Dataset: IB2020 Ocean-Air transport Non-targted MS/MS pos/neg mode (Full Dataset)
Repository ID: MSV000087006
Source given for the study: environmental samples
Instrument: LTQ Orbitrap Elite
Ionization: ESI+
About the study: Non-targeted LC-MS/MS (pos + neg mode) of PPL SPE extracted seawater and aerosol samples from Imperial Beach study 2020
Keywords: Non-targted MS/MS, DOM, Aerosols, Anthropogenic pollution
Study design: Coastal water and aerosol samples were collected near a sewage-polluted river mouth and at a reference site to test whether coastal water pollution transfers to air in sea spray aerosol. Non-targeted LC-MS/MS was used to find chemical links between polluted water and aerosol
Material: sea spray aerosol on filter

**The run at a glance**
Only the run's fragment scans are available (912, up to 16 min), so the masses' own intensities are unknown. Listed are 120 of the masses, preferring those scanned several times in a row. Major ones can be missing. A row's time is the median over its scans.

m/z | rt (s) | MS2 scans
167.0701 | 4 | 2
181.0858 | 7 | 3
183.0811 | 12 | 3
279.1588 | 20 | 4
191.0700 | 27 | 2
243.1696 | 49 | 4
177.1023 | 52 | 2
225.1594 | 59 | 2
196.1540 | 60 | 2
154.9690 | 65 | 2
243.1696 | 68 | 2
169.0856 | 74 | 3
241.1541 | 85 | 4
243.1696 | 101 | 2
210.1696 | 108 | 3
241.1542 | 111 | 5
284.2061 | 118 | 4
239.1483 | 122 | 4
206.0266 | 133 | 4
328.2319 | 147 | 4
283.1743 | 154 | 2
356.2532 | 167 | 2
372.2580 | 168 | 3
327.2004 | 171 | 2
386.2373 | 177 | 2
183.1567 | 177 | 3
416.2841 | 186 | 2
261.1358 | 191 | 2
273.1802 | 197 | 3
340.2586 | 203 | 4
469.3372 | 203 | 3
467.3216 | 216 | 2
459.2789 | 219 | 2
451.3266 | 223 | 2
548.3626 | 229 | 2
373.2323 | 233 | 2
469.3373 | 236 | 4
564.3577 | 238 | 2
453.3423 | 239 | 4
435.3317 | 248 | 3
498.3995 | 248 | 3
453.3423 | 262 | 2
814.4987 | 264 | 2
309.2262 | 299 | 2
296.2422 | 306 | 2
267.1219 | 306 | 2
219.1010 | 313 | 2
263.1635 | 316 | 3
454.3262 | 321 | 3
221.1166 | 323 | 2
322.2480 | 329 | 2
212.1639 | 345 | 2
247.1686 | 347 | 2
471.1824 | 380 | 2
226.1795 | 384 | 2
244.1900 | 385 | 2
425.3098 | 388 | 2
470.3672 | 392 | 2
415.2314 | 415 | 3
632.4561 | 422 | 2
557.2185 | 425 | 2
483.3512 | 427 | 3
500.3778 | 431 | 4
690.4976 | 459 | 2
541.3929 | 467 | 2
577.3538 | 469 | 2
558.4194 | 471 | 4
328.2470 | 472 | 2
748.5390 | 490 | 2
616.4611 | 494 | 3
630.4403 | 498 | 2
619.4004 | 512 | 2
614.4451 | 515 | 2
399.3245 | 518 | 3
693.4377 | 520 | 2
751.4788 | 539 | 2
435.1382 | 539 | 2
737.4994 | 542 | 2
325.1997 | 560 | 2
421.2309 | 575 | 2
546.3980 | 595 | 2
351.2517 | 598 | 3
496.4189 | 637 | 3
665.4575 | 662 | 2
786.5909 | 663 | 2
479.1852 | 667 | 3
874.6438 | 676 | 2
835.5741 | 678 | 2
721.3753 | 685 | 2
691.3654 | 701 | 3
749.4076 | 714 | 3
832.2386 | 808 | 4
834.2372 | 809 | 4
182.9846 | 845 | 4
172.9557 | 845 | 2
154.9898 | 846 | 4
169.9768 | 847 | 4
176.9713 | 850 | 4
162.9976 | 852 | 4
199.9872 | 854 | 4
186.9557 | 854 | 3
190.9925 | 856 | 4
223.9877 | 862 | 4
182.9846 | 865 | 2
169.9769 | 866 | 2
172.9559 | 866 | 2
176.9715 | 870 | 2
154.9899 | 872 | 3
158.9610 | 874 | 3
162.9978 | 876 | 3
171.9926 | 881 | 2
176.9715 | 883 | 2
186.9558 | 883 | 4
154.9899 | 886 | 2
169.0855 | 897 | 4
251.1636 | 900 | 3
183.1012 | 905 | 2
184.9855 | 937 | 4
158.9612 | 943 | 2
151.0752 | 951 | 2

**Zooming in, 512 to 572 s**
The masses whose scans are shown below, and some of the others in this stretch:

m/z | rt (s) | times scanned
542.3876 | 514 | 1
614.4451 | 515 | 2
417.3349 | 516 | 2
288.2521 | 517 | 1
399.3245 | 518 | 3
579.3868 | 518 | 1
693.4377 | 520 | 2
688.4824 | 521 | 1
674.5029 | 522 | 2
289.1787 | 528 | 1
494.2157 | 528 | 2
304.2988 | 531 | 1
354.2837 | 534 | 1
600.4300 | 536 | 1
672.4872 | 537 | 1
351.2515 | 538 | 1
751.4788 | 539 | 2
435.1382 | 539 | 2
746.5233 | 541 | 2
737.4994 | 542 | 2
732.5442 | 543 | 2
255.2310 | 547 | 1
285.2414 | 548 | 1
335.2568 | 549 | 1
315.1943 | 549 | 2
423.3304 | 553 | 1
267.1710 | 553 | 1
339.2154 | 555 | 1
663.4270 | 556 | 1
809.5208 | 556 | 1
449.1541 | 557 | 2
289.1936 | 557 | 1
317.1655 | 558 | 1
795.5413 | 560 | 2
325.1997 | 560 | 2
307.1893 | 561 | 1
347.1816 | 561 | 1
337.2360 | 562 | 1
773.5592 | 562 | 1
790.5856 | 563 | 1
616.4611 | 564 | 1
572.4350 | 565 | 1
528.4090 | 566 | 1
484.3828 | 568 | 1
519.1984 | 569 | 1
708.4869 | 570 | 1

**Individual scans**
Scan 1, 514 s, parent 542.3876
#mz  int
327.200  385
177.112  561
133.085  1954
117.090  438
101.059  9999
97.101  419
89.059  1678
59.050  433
Ion formula probably C26H56NO10+.
Assigned peaks:
- 59.050 C3H7O+
- 89.059 C4H9O2+
- 97.101 C7H13+
- 101.059 C5H9O2+
- 117.090 C6H13O2+
- 133.085 C6H13O3+
- 177.112 C8H17O4+

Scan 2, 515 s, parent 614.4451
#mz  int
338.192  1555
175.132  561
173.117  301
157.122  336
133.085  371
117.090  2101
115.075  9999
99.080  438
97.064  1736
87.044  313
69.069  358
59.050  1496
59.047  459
Ion C30H64NO11+, likely [M+NH4]+ of C30H60O11; structure open. Likely class: Organooxygen compounds.
Assigned peaks:
- 59.050 C3H7O+
- 97.064 C6H9O+
- 99.080 C6H11O+
- 115.075 C6H11O2+
- 117.090 C6H13O2+
- 175.132 C9H19O3+
Ranked candidates for C30H60O11 [M+NH4]+:
- CC(O)COC(C)COC(C)COC(C)COC(C)COC(C)COC(C)COC(C)COC(C)COCC1CO1 (in silico) 0.13
- other 0.87

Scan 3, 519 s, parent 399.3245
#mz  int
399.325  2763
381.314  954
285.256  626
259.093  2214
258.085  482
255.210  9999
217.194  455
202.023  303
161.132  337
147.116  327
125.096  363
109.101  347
The ion is C27H43O2+. Likely class: Prenol lipids.
Assigned peaks:
- 217.194 C16H25+
- 255.210 C19H27+
- 285.256 C21H33+
- 381.314 C27H41O+
- 399.325 C27H43O2+ (precursor)

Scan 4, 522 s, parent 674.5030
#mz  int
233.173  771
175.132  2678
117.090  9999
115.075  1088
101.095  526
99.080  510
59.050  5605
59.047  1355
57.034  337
[M+NH4]+ of C33H68O12, probably PPG (11), CC(O)COC(C)COC(C)COC(C)COC(C)COC(C)COC(C)COC(C)COC(C)COC(C)COC(C)CO. Likely class: Organooxygen compounds.
Assigned peaks:
- 59.050 C3H7O+
- 99.080 C6H11O+
- 101.095 C6H13O+
- 115.075 C6H11O2+
- 117.090 C6H13O2+
- 175.132 C9H19O3+
- 233.173 C12H25O4+
Ranked candidates for C33H68O12 [M+NH4]+:
- PPG (11), CC(O)COC(C)COC(C)COC(C)COC(C)COC(C)COC(C)COC(C)COC(C)COC(C)COC(C)CO 0.88
- other 0.12

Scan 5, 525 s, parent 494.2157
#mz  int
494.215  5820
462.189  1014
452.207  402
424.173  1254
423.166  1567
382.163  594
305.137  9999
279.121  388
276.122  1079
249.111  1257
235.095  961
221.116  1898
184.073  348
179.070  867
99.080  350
Ion formula probably C28H32NO7+.
Assigned peaks:
- 179.070 C10H11O3+
- 221.116 C13H17O3+
- 235.095 C13H15O4+
- 249.111 C14H17O4+
- 276.122 C15H18NO4+
- 305.137 C17H21O5+
- 382.163 C22H24NO5+
- 423.166 C24H25NO6+•
- 424.173 C24H26NO6+
- 462.189 C27H28NO6+
- 494.215 C28H32NO7+ (precursor)

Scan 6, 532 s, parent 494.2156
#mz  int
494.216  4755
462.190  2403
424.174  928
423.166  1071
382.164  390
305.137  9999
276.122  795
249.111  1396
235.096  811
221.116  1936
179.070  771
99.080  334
Ion formula probably C28H32NO7+.
Assigned peaks:
- 179.070 C10H11O3+
- 221.116 C13H17O3+
- 235.096 C13H15O4+
- 249.111 C14H17O4+
- 276.122 C15H18NO4+
- 305.137 C17H21O5+
- 423.166 C24H25NO6+•
- 424.174 C24H26NO6+
- 462.190 C27H28NO6+
- 494.216 C28H32NO7+ (precursor)

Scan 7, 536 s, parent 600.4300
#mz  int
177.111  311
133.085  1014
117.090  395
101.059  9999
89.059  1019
Ion C29H62NO11+, likely [M+NH4]+ of C29H58O11; structure open.
Assigned peaks:
- 89.059 C4H9O2+
- 101.059 C5H9O2+
- 133.085 C6H13O3+

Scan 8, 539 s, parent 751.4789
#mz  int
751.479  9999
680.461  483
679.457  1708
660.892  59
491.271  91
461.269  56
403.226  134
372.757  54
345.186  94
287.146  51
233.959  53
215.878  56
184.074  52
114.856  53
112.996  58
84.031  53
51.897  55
The ion is C44H68N2O6P+. A better scan would help confirm this.
Assigned peaks:
- 403.226 C27H31O3+
- 679.457 C41H64N2O4P+
- 751.479 C44H68N2O6P+ (precursor)

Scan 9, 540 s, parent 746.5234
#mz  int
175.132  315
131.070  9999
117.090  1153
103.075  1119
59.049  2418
Ion C36H76NO14+, likely [M+NH4]+ of C36H72O14; structure open. Likely class: Organooxygen compounds.
Assigned peaks:
- 59.049 C3H7O+
- 103.075 C5H11O2+
- 117.090 C6H13O2+
- 131.070 C6H11O3+
Ranked candidates for C36H72O14 [M+NH4]+:
- CC(O)COC(C)COC(C)COC(C)COC(C)COC(C)COC(C)COC(C)COC(C)COC(C)COC(C)COCCC(=O)O 0.16
- other 0.84

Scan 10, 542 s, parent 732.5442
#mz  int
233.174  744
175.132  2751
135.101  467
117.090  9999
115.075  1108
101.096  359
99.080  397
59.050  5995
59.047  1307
[M+NH4]+ of C36H74O13, probably PPG (12), CC(O)COC(C)COC(C)COC(C)COC(C)COC(C)COC(C)COC(C)COC(C)COC(C)COC(C)COC(C)CO. Likely class: Organooxygen compounds.
Assigned peaks:
- 59.050 C3H7O+
- 115.075 C6H11O2+
- 117.090 C6H13O2+
- 135.101 C6H15O3+
- 175.132 C9H19O3+
- 233.174 C12H25O4+
Ranked candidates for C36H74O13 [M+NH4]+:
- PPG (12), CC(O)COC(C)COC(C)COC(C)COC(C)COC(C)COC(C)COC(C)COC(C)COC(C)COC(C)COC(C)CO 0.88
- other 0.12

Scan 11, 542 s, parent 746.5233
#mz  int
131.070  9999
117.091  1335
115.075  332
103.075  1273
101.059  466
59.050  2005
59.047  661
Ion C36H76NO14+, likely [M+NH4]+ of C36H72O14; structure open.
Assigned peaks:
- 59.050 C3H7O+
- 101.059 C5H9O2+
- 103.075 C5H11O2+
- 117.091 C6H13O2+
- 131.070 C6H11O3+
Ranked candidates for C36H72O14 [M+NH4]+:
- CC(O)COC(C)COC(C)COC(C)COC(C)COC(C)COC(C)COC(C)COC(C)COC(C)COC(C)COC(C)C(=O)O (in silico) 0.10
- CC(O)COC(C)COC(C)COC(C)COC(C)COC(C)COC(C)COC(C)COC(C)COC(C)COC(C)COCCC(=O)O 0.05
- other 0.85

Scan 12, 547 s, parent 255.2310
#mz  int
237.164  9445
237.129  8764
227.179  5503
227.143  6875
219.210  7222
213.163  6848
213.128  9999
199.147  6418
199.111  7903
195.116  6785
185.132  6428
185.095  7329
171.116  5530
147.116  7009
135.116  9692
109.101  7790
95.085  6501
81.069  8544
Ion formula probably C16H31O2+.

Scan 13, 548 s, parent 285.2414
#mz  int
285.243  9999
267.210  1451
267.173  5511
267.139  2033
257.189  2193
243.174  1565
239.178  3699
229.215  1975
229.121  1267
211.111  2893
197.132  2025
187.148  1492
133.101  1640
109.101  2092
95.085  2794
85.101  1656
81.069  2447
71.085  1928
Ion formula probably C17H33O3+. A better scan would help confirm this.

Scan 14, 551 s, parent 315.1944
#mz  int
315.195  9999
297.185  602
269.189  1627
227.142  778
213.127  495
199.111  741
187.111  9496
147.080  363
[M+H]+ of C20H26O3. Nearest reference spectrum 1,4a-dimethyl-9-oxo-7-propan-2-yl-3,4,10,10a-tetrahydro-2H-phenanthrene-1-carboxylic acid, CC(C)c1ccc2c(c1)C(=O)CC1C(C)(C(=O)O)CCCC21C; the fit is partial, so an isomer is as likely. Belongs to Lipids and lipid-like molecules > Prenol lipids.
Assigned peaks:
- 147.080 C10H11O+
- 187.111 C13H15O+
- 199.111 C14H15O+
- 213.127 C15H17O+
- 227.142 C16H19O+
- 269.189 C19H25O+
- 315.195 C20H27O3+ (precursor)

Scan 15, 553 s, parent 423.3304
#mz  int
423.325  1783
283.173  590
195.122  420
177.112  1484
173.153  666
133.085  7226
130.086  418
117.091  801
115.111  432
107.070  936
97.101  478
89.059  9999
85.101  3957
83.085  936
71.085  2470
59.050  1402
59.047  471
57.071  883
Tentatively CCCCCCCCCCOCCOCCOCCOCCOCCOCCO or a related isomer (C22H46O7, [M+H]+). Likely class: Organooxygen compounds.
Assigned peaks:
- 57.071 C4H9+
- 59.050 C3H7O+
- 71.085 C5H11+
- 83.085 C6H11+
- 85.101 C6H13+
- 89.059 C4H9O2+
- 97.101 C7H13+
- 107.070 C4H11O3+
- 115.111 C7H15O+
- 117.091 C6H13O2+
- 133.085 C6H13O3+
- 173.153 C10H21O2+
- 177.112 C8H17O4+
- 195.122 C8H19O5+
- 283.173 C12H27O7+
- 423.325 C22H47O7+ (precursor)

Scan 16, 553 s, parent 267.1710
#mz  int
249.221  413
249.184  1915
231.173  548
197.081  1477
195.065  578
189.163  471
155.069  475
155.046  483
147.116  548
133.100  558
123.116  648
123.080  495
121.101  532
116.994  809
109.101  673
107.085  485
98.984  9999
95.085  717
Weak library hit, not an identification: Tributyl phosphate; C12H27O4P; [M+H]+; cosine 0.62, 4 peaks. Ranked ion formulas (unconfirmed): C12H28O4P+, score 0.77; C14H28KO2+, score 0.09; C17H24NaO+, score 0.09. Top candidate: [M+H]+ of C12H27O4P. Assuming C12H28O4P+: fragment formulas: 155.046 C4H12O4P+, 147.116 C11H15+, 133.100 C10H13+, 123.116 C9H15+, 123.080 C8H11O+, 121.101 C9H13+, 109.101 C8H13+, 107.085 C8H11+, 98.984 H4O4P+, 95.085 C7H11+.

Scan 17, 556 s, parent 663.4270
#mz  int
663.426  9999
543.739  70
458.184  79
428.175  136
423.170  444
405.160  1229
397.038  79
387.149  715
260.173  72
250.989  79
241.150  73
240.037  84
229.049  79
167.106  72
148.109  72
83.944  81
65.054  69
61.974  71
Ion formula probably C32H64NaO12+. Another ion of the same compound would help confirm this.

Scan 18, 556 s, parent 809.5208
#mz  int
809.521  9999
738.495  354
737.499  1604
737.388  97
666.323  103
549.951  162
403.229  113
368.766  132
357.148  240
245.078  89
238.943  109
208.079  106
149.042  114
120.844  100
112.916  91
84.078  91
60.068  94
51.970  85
Ion C39H78NaO15+, likely [M+Na]+ of C39H78O15; structure open. Another ion of the same compound would help confirm this.
Assigned peaks:
- 403.229 C18H36NaO8+
- 737.499 C36H74NaO13+
- 809.521 C39H78NaO15+ (precursor)

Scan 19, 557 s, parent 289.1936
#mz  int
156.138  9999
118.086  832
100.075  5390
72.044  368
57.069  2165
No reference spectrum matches. Ranked ion formulas (unconfirmed): C14H29N2O2S+, score 0.85. Top candidate: [M+H]+ of C14H28N2O2S. Assuming C14H29N2O2S+: fragment formulas: 156.138 C9H18NO+, 118.086 C5H12NO2+, 100.075 C5H10NO+, 57.069 C4H9+.

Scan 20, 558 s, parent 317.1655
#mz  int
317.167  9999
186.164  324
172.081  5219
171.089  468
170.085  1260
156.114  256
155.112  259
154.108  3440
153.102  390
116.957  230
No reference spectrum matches. No formula scored well. Fragments with one fitting formula: 154.108 C6H12N5+, 153.102 C8H13N2O+.

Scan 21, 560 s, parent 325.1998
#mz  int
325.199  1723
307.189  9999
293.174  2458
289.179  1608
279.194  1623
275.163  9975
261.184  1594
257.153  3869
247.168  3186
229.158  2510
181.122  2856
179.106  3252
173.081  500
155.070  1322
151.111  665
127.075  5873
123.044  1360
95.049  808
The ion is C18H29O5+.
Assigned peaks:
- 95.049 C6H7O+
- 123.044 C7H7O2+
- 127.075 C7H11O2+
- 151.111 C10H15O+
- 155.070 C8H11O3+
- 173.081 C8H13O4+
- 179.106 C11H15O2+
- 181.122 C11H17O2+
- 229.158 C16H21O+
- 247.168 C16H23O2+
- 257.153 C17H21O2+
- 261.184 C17H25O2+
- 275.163 C17H23O3+
- 279.194 C17H27O3+
- 289.179 C18H25O3+
- 293.174 C17H25O4+
- 307.189 C18H27O4+
- 325.199 C18H29O5+ (precursor)

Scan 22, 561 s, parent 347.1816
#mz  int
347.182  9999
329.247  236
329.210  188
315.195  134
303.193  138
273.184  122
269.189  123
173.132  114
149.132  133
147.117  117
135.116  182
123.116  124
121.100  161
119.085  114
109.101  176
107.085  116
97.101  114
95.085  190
Ion formula probably C18H28NaO5+. A better scan would help confirm this.
Assigned peaks:
- 95.085 C7H11+
- 97.101 C7H13+
- 107.085 C8H11+
- 109.101 C8H13+
- 119.085 C9H11+
- 121.100 C9H13+
- 123.116 C9H15+
- 135.116 C10H15+
- 147.117 C11H15+
- 149.132 C11H17+
- 173.132 C13H17+
- 273.184 C18H25O2+
- 347.182 C18H28NaO5+ (precursor)
Ranked candidates for C18H28O5 [M+Na]+:
- Hymeglusin, CC(=CC(=O)O)C=C(C)CC(C)CCCCC1OC(=O)C1CO 0.22
- other 0.78

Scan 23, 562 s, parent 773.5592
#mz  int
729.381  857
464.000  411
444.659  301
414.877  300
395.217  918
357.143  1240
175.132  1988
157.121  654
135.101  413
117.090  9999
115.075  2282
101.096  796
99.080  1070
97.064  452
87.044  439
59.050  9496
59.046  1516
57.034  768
[M+H]+ of C39H80O14, probably CC(O)COC(C)COC(C)COC(C)COC(C)COC(C)COC(C)COC(C)COC(C)COC(C)COC(C)COC(C)COC(C)CO. Likely class: Organooxygen compounds.
Assigned peaks:
- 57.034 C3H5O+
- 59.050 C3H7O+
- 87.044 C4H7O2+
- 97.064 C6H9O+
- 99.080 C6H11O+
- 101.096 C6H13O+
- 115.075 C6H11O2+
- 117.090 C6H13O2+
- 135.101 C6H15O3+
- 157.121 C9H17O2+
- 175.132 C9H19O3+
Ranked candidates for C39H80O14 [M+H]+:
- CC(O)COC(C)COC(C)COC(C)COC(C)COC(C)COC(C)COC(C)COC(C)COC(C)COC(C)COC(C)COC(C)CO 0.73
- other 0.27

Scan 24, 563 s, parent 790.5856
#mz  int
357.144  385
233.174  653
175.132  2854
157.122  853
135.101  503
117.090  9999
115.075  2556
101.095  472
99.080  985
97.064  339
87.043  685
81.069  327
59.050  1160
Appears at about the same time as scan 23, and together they fit one molecule, C39H80O14, as [M+H]+ there and [M+NH4]+ here. [M+NH4]+ of C39H80O14, probably CC(O)COC(C)COC(C)COC(C)COC(C)COC(C)COC(C)COC(C)COC(C)COC(C)COC(C)COC(C)COC(C)CO. Likely class: Organooxygen compounds.
Assigned peaks:
- 59.050 C3H7O+
- 87.043 C4H7O2+
- 99.080 C6H11O+
- 101.095 C6H13O+
- 115.075 C6H11O2+
- 117.090 C6H13O2+
- 135.101 C6H15O3+
- 157.122 C9H17O2+
- 175.132 C9H19O3+
- 233.174 C12H25O4+
Ranked candidates for C39H80O14 [M+NH4]+:
- CC(O)COC(C)COC(C)COC(C)COC(C)COC(C)COC(C)COC(C)COC(C)COC(C)COC(C)COC(C)COC(C)CO 0.74
- other 0.26

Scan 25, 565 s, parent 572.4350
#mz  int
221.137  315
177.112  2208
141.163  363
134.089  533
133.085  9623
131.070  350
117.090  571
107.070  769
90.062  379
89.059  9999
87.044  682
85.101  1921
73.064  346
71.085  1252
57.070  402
Tentatively CCCCCCCCCCOCCOCCOCCOCCOCCOCCOCCOCCOCCO or a related isomer (C28H58O10, [M+NH4]+). Likely class: Organooxygen compounds.
Assigned peaks:
- 57.070 C4H9+
- 71.085 C5H11+
- 85.101 C6H13+
- 87.044 C4H7O2+
- 89.059 C4H9O2+
- 107.070 C4H11O3+
- 117.090 C6H13O2+
- 133.085 C6H13O3+
- 177.112 C8H17O4+

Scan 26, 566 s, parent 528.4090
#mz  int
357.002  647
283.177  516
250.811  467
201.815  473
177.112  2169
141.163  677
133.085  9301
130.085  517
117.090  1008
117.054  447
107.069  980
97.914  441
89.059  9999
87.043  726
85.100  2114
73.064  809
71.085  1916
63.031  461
Tentatively CCCCCCCCCCOCCOCCOCCOCCOCCOCCOCCOCCO or a related isomer (C26H54O9, [M+NH4]+). Likely class: Organooxygen compounds.
Assigned peaks:
- 71.085 C5H11+
- 73.064 C4H9O+
- 85.100 C6H13+
- 87.043 C4H7O2+
- 89.059 C4H9O2+
- 107.069 C4H11O3+
- 117.054 C5H9O3+
- 117.090 C6H13O2+
- 133.085 C6H13O3+
- 141.163 C10H21+
- 177.112 C8H17O4+

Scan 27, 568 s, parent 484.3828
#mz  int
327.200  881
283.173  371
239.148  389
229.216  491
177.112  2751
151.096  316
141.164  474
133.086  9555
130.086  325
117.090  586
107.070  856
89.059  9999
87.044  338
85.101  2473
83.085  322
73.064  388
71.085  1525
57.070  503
Tentatively CCCCCCCCCCOCCOCCOCCOCCOCCOCCOCCO or a related isomer (C24H50O8, [M+NH4]+). Likely class: Organooxygen compounds.
Assigned peaks:
- 57.070 C4H9+
- 71.085 C5H11+
- 85.101 C6H13+
- 89.059 C4H9O2+
- 107.070 C4H11O3+
- 117.090 C6H13O2+
- 133.086 C6H13O3+
- 141.164 C10H21+
- 177.112 C8H17O4+
- 229.216 C14H29O2+
- 327.200 C14H31O8+

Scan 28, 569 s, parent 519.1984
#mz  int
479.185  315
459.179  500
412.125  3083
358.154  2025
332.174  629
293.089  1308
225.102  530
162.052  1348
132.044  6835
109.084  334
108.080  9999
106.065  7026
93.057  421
Ion C29H26F3N4O2+, likely [M+H]+ of C29H25F3N4O2; structure open. Likely class: Benzene and substituted derivatives.
Assigned peaks:
- 106.065 C7H8N+
- 108.080 C7H10N+
- 132.044 C8H6NO+
- 162.052 C7H7F3N+
- 293.089 C15H12F3N2O+
- 332.174 C21H22N3O+
- 358.154 C22H20N3O2+
- 412.125 C22H17F3N3O2+

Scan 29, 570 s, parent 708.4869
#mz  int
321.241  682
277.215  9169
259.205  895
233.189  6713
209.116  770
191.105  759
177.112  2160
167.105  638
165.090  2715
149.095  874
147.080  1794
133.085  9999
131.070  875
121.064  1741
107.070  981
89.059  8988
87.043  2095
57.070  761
Ion C36H70NO12+, likely [M+NH4]+ of C36H66O12; structure open.
Assigned peaks:
- 57.070 C4H9+
- 87.043 C4H7O2+
- 89.059 C4H9O2+
- 107.070 C4H11O3+
- 121.064 C8H9O+
- 131.070 C6H11O3+
- 133.085 C6H13O3+
- 147.080 C10H11O+
- 149.095 C10H13O+
- 165.090 C10H13O2+
- 167.105 C10H15O2+
- 177.112 C8H17O4+
- 191.105 C12H15O2+
- 209.116 C12H17O3+
- 233.189 C16H25O+
- 259.205 C18H27O+
- 277.215 C18H29O2+
- 321.241 C20H33O3+
Ranked candidates for C36H66O12 [M+NH4]+:
- Octoxynol-11, CC(C)(C)CC(C)(C)c1ccc(OCCOCCOCCOCCOCCOCCOCCOCCOCCOCCOCCO)cc1 0.44
- CCCCCCCCc1ccc(OCCOCCOCCOCCOCCOCCOCCOCCOCCOCCOCCO)cc1 0.20
- other 0.36

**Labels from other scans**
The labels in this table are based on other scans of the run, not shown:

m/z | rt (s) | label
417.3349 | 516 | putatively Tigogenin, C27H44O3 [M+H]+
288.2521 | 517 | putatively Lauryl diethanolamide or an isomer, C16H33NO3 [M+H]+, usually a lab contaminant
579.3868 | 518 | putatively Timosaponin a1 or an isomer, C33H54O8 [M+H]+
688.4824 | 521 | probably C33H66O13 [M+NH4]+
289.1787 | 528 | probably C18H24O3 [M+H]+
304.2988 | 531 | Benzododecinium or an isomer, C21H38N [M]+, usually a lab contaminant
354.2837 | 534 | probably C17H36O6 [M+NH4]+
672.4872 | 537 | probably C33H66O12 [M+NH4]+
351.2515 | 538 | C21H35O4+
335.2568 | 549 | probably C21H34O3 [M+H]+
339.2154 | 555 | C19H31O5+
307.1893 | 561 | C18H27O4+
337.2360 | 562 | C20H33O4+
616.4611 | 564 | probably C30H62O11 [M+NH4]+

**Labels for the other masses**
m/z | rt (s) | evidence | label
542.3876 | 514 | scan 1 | tentatively C26H56NO10+
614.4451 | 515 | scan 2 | probably C30H60O11 [M+NH4]+
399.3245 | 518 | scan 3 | C27H43O2+
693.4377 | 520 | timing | probably [M+Na]+ of the molecule that gives 688.4824 (C33H66O13)
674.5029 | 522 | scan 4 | likely PPG (11), C33H68O12 [M+NH4]+, usually a lab contaminant
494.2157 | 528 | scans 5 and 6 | tentatively C28H32NO7+
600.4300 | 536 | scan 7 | probably C29H58O11 [M+NH4]+
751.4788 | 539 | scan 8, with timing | probably C44H68N2O6P+, though it may just be [M+Na]+ of the molecule that gives 746.5233 (C36H72O14)
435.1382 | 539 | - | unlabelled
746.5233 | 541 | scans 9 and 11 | probably C36H72O14 [M+NH4]+
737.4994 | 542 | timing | probably [M+Na]+ of the molecule that gives 732.5442 (likely PPG (12)), usually a lab contaminant
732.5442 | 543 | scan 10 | likely PPG (12), C36H74O13 [M+NH4]+, usually a lab contaminant
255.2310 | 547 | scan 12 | tentatively C16H31O2+
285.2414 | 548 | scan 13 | tentatively C17H33O3+
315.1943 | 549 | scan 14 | tentatively 1,4a-dimethyl-9-oxo-7-propan-2-yl-3,4,10,10a-tetrahydro-2H-phenanthrene-1-carboxylic acid or an isomer, C20H26O3 [M+H]+
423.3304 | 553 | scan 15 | tentatively CCCCCCCCCCOCCOCCOCCOCCOCCOCCO or an isomer, C22H46O7 [M+H]+, usually a lab contaminant
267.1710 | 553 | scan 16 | unlabelled
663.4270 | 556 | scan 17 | tentatively C32H64NaO12+
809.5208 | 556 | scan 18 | probably C39H78O15 [M+Na]+
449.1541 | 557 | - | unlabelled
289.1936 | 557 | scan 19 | unlabelled
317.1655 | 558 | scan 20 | unlabelled
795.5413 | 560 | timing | probably [M+Na]+ of the molecule that gives 773.5592 (C39H80O14), usually a lab contaminant
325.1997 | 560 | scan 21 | C18H29O5+
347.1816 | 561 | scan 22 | tentatively C18H28NaO5+
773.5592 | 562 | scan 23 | likely CC(O)COC(C)COC(C)COC(C)COC(C)COC(C)COC(C)COC(C)COC(C)COC(C)COC(C)COC(C)COC(C)CO, C39H80O14 [M+H]+, usually a lab contaminant
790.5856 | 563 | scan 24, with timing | probably [M+NH4]+ of the molecule that gives 773.5592 (C39H80O14), usually a lab contaminant
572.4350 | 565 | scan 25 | tentatively CCCCCCCCCCOCCOCCOCCOCCOCCOCCOCCOCCOCCO or an isomer, C28H58O10 [M+NH4]+, usually a lab contaminant
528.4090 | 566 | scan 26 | tentatively CCCCCCCCCCOCCOCCOCCOCCOCCOCCOCCOCCO or an isomer, C26H54O9 [M+NH4]+, usually a lab contaminant
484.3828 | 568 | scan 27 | tentatively CCCCCCCCCCOCCOCCOCCOCCOCCOCCOCCO or an isomer, C24H50O8 [M+NH4]+, usually a lab contaminant
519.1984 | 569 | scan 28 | probably C29H25F3N4O2 [M+H]+
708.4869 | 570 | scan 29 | probably C36H66O12 [M+NH4]+

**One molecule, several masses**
- At 521 s, 2 masses probably come from one molecule, C33H66O13: 688.4824 [M+NH4]+ and 693.4377 [M+Na]+.
- At 543 s, 2 masses probably come from one molecule, likely PPG (12) (C36H74O13), usually a lab contaminant: 732.5442 [M+NH4]+ and 737.4994 [M+Na]+.
- At 562 s, 3 masses probably come from one molecule, likely CC(O)COC(C)COC(C)COC(C)COC(C)COC(C)COC(C)COC(C)COC(C)COC(C)COC(C)COC(C)COC(C)CO (C39H80O14), usually a lab contaminant: 773.5592 [M+H]+, 795.5413 [M+Na]+ and 790.5856 [M+NH4]+.